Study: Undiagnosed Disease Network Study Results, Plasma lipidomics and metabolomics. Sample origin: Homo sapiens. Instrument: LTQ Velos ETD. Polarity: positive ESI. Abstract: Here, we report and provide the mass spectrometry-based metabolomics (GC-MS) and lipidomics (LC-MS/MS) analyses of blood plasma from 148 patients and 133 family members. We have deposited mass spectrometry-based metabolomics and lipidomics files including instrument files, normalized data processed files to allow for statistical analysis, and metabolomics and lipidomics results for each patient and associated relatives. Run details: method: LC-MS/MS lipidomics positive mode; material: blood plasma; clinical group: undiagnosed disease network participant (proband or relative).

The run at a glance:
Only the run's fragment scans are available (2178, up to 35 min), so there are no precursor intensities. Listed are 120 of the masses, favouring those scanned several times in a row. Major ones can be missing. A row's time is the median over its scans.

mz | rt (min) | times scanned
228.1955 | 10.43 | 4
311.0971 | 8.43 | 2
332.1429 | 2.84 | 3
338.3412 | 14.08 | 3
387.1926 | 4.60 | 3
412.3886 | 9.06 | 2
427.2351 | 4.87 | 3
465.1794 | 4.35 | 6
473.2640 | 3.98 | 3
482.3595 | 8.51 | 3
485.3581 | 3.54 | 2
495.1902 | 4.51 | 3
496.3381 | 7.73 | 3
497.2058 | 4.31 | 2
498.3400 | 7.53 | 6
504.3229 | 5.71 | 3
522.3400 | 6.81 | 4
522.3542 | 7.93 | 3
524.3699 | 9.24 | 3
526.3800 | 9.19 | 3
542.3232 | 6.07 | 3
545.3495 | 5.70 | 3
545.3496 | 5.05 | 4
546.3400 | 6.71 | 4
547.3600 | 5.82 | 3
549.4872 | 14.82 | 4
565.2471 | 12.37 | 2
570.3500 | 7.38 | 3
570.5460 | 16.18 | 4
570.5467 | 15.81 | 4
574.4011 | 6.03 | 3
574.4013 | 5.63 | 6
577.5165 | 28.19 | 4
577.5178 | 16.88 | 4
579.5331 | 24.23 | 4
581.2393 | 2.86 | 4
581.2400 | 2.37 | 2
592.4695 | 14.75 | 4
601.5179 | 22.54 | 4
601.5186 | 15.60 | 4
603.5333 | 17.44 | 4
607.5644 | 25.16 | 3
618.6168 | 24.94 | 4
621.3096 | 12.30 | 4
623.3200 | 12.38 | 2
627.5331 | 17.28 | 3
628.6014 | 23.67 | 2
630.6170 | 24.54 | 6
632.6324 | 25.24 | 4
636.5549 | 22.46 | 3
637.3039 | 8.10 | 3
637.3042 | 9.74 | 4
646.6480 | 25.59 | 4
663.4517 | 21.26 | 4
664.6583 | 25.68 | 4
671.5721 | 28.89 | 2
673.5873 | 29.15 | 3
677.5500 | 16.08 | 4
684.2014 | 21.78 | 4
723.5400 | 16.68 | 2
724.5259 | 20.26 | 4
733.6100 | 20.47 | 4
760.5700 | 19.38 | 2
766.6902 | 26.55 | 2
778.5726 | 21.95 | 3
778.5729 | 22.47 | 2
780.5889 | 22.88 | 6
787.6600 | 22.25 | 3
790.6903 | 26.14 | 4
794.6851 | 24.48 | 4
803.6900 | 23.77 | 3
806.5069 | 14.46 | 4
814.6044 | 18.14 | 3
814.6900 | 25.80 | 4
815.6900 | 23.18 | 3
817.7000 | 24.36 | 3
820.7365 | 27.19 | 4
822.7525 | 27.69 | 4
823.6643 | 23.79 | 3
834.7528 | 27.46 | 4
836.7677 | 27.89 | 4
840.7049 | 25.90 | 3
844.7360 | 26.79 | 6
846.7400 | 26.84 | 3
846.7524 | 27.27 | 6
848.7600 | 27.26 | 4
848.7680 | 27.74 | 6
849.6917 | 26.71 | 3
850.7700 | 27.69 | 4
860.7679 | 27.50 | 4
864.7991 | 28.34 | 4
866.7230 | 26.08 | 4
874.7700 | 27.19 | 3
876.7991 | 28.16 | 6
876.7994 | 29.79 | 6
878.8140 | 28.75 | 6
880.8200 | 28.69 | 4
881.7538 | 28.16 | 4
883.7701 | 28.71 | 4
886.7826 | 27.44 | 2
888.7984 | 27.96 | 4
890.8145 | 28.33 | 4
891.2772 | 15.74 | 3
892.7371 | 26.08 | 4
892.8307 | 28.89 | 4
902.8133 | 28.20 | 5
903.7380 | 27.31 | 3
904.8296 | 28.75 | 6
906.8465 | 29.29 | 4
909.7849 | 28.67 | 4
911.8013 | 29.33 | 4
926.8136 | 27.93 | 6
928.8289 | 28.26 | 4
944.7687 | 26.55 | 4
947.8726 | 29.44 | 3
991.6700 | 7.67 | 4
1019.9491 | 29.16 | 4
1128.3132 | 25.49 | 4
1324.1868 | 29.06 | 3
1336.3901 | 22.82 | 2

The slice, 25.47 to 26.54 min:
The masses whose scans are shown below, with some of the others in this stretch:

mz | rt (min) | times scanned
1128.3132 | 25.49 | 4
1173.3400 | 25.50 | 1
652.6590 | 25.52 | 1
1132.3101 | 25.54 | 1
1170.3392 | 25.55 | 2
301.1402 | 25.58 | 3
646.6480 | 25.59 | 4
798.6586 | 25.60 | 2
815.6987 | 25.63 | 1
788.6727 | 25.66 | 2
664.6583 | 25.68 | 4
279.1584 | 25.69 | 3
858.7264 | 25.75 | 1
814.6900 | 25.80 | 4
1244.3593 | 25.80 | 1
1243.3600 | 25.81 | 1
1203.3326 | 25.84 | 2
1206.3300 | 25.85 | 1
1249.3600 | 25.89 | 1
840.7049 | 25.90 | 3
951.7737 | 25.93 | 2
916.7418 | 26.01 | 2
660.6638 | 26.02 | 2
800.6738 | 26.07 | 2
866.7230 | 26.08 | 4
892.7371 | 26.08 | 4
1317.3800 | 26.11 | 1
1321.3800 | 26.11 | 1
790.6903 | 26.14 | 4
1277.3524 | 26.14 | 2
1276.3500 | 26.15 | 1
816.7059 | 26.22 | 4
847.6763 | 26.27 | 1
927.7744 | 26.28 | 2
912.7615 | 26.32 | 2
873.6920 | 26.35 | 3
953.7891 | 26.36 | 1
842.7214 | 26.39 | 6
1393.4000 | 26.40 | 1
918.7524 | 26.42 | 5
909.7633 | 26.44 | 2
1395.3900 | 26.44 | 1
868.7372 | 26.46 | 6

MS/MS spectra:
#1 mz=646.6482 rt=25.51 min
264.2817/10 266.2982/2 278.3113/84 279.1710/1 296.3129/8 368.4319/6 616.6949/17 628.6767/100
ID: Ion formula C43H84NO2+; adduct and structure open. A better scan would help confirm this. Much of the strong signal is not assigned to this ion.

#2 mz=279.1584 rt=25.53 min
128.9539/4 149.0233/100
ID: C16H23O4+; most likely C16H22O4 as [M+H]+. No structure assigned. A better scan would help confirm this.
Structure candidates for C16H22O4 [M+H]+, most likely first: Dibutyl phthalate, CCCCOC(=O)c1ccccc1C(=O)OCCCC: 29%; Octyl hydrogen phthalate, CCCCCCCCOC(=O)c1ccccc1C(=O)O: 6%; Diisobutyl phthalate, CC(C)COC(=O)c1ccccc1C(=O)OCC(C)C: 4%; not listed: 61%
Assigned peaks: 149.0233 C8H5O3+

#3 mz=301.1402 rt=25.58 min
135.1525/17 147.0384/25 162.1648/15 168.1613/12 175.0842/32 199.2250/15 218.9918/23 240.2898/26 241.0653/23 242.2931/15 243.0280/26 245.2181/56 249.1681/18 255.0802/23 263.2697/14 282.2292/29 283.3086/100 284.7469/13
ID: Best ion formula, uncertain: C16H22NaO4+. A better scan would help confirm this. Much of the strong signal is not assigned to this ion.

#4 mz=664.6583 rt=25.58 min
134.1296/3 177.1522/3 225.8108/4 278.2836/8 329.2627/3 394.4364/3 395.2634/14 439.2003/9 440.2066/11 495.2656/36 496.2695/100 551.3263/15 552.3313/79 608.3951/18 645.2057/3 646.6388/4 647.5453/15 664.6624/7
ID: Best ion formula, uncertain: C43H86NO3+. Much of the strong signal is not assigned to this ion.

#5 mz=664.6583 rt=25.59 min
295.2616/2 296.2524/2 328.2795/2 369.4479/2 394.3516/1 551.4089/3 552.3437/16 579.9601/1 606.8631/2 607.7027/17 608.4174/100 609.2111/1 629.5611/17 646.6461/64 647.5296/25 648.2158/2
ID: Best ion formula, uncertain: C43H86NO3+. Much of the strong signal is not assigned to this ion.

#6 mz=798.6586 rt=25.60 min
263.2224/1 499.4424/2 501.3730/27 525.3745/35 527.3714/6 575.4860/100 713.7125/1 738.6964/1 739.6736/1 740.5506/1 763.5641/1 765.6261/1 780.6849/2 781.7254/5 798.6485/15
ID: Ion formula C50H88NO6+; adduct and structure open. A better scan would help confirm this.

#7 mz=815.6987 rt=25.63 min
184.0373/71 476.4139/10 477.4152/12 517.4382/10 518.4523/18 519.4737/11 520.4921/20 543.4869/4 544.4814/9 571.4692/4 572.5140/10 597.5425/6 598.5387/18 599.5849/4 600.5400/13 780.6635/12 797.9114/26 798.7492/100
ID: Best ion formula, uncertain: C47H96N2O6P+.

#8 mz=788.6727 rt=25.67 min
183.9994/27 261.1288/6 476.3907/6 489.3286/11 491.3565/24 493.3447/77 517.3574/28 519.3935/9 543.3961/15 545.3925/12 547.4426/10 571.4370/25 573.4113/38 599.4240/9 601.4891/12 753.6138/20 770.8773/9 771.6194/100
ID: Ion formula C49H90NO6+; adduct and structure open. A better scan would help confirm this. Much of the strong signal is not assigned to this ion.

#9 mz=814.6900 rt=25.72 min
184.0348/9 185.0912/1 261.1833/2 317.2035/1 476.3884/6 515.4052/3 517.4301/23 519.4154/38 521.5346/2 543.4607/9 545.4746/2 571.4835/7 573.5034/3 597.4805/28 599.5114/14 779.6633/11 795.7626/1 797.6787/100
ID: Best ion formula, uncertain: C51H92NO6+. A better scan would help confirm this. Much of the strong signal is not assigned to this ion.

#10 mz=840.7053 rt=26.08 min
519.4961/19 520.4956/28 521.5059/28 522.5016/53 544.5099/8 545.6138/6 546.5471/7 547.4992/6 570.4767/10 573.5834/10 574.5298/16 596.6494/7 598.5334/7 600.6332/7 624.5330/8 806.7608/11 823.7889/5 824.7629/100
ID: Best ion formula, uncertain: C53H94NO6+.

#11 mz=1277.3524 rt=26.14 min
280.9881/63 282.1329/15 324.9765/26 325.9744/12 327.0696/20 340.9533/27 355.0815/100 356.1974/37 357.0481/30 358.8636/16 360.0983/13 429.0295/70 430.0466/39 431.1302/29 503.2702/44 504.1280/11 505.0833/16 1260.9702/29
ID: Likely siloxane background ion. A better scan would help confirm this.

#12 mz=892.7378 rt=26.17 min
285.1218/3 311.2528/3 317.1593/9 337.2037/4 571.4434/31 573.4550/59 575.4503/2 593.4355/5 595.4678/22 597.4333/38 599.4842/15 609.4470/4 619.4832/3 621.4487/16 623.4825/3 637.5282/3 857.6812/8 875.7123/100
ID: Best ion formula, uncertain: C57H98NO6+. Likely class: Glycerolipids.
Assigned peaks: 573.4550 C39H59NO2+•; 621.4487 C40H61O5+; 875.7123 C57H95O6+ loss of NH3

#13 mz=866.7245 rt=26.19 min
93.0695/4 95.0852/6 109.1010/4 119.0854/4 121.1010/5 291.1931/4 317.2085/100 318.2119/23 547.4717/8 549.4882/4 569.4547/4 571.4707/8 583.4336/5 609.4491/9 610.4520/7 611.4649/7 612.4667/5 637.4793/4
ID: Ion formula C55H96NO6+; adduct and structure open.

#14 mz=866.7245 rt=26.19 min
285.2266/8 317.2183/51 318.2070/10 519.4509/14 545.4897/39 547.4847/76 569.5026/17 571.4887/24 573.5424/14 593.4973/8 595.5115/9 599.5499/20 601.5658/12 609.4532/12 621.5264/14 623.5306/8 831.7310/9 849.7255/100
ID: Best ion formula, uncertain: C55H96NO6+. A better scan would help confirm this.

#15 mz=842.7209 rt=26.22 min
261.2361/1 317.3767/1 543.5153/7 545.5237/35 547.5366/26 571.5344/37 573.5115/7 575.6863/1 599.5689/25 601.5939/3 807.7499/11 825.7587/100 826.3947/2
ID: Ion formula C53H96NO6+; adduct and structure open. A better scan would help confirm this. Much of the strong signal is not assigned to this ion.

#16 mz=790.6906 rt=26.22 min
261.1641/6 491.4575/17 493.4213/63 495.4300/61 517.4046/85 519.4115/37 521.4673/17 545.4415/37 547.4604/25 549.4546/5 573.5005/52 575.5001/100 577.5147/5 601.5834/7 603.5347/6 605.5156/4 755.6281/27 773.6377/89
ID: Best ion formula, uncertain: C49H92NO6+. A better scan would help confirm this.

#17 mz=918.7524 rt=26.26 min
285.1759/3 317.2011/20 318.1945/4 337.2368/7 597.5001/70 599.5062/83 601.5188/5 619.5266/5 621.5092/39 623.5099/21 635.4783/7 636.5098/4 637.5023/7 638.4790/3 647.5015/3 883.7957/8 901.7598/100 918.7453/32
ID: Ion formula C59H100NO6+; adduct and structure open.

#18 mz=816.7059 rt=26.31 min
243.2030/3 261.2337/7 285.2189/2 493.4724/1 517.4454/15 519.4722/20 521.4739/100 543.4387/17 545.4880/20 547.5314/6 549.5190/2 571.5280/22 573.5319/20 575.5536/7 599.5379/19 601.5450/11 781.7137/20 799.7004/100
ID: Best ion formula, uncertain: C51H94NO6+.

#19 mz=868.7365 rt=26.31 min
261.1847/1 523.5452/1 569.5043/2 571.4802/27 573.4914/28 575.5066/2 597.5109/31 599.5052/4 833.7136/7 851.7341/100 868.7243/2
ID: Best ion formula, uncertain: C55H98NO6+.
Assigned peaks: 597.5109 C39H67NO3+•; 851.7341 C55H97NO5+•

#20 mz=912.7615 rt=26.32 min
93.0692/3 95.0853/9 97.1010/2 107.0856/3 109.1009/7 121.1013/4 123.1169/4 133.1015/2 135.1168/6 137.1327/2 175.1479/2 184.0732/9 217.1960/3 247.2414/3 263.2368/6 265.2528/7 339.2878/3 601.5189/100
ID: Best ion formula, uncertain: C57H102NO7+.
Assigned peaks: 95.0853 C7H11+; 109.1009 C8H13+; 121.1013 C9H13+; 135.1168 C10H15+; 263.2368 C18H31O+; 265.2528 C18H33O+; 601.5189 C39H69O4+

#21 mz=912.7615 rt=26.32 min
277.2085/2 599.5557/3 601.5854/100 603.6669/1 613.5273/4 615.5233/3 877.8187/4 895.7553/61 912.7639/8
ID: Best ion formula, uncertain: C57H102NO7+. A better scan would help confirm this.

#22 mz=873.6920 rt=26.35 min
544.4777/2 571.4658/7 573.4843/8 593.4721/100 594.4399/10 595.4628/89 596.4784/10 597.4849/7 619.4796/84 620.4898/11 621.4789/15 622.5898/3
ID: Best ion formula, uncertain: C55H94NaO6+. A better scan would help confirm this.

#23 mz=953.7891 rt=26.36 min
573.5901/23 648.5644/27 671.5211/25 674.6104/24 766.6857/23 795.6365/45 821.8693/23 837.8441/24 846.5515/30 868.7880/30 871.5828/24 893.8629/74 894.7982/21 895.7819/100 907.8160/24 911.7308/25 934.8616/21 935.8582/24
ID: Best ion formula, uncertain: C59H105N2O7+. This ion alone may not settle the call.

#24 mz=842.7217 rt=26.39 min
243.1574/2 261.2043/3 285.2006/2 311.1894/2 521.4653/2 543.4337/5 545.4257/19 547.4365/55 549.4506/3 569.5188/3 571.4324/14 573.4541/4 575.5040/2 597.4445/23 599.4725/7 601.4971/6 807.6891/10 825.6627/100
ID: Best ion formula, uncertain: C53H96NO6+. A better scan would help confirm this. Much of the strong signal is not assigned to this ion.

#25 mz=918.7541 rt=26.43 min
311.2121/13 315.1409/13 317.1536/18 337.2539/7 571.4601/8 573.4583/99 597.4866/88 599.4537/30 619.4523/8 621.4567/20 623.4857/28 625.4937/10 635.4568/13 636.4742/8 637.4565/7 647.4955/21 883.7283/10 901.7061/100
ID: Ion formula C59H100NO6+; adduct and structure open. A better scan would help confirm this.

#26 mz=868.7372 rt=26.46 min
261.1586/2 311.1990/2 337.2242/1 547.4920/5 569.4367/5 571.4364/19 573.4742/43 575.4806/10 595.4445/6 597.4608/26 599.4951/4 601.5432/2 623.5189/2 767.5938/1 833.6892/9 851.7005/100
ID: Best ion formula, uncertain: C55H98NO6+.

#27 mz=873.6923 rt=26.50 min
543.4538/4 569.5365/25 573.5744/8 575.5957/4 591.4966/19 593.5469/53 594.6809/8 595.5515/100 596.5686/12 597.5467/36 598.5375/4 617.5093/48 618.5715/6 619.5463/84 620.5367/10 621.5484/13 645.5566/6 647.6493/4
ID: Ion formula C55H94NaO6+; adduct and structure open. A better scan would help confirm this.
Assigned peaks: 593.5469 C36H74NaO4+; 597.5467 C37H73O5+; 617.5093 C37H70NaO5+; 619.5463 C43H71O2+; 645.5566 C43H74NaO2+

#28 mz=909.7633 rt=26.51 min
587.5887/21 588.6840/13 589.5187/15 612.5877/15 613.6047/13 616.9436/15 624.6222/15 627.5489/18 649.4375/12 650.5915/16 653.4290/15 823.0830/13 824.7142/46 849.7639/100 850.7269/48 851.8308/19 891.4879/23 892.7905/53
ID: Best ion formula, uncertain: C57H101N2O6+. This ion alone may not settle the call.

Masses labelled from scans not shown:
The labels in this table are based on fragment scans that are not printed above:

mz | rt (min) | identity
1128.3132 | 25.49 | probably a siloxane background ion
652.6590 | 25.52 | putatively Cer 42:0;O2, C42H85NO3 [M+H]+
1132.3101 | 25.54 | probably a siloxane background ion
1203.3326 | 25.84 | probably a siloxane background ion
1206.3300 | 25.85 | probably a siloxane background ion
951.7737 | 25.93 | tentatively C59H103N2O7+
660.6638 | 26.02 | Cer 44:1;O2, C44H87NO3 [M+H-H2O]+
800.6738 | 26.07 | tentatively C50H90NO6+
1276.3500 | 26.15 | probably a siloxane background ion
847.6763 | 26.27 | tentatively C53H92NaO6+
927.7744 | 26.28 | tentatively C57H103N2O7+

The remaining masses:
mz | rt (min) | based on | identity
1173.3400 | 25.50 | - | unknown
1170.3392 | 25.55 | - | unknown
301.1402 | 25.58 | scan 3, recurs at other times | tentatively C16H22NaO4+ (the spectrum may be mixed) (perhaps background, or a peak's tail)
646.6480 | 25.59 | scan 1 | probably C43H84NO2+ (the spectrum may be mixed)
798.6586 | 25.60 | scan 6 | probably C50H88NO6+
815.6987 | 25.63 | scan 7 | tentatively C47H96N2O6P+
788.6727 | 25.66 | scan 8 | probably C49H90NO6+ (the spectrum may be mixed)
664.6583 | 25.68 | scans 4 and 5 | tentatively C43H86NO3+ (the spectrum may be mixed)
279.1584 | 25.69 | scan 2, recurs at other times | probably C16H22O4 [M+H]+ (perhaps background, or a peak's tail)
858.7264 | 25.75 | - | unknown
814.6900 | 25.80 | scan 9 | tentatively C51H92NO6+ (the spectrum may be mixed)
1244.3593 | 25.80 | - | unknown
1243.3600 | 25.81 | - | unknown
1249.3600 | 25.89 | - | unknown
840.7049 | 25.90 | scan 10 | tentatively C53H94NO6+
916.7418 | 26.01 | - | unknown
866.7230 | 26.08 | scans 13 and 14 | probably C55H96NO6+
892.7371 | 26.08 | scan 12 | tentatively C57H98NO6+
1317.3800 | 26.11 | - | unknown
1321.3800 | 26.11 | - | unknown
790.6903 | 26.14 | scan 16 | tentatively C49H92NO6+
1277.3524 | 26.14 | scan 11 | probably a siloxane background ion
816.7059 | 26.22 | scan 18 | tentatively C51H94NO6+
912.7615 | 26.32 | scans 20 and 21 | tentatively C57H102NO7+
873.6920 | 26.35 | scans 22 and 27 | tentatively C55H94NaO6+
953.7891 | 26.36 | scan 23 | tentatively C59H105N2O7+
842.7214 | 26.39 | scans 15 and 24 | probably C53H96NO6+ (the spectrum may be mixed)
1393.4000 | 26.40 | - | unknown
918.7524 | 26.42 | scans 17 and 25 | probably C59H100NO6+
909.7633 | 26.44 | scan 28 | tentatively C57H101N2O6+
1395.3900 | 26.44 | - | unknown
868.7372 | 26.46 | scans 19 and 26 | tentatively C55H98NO6+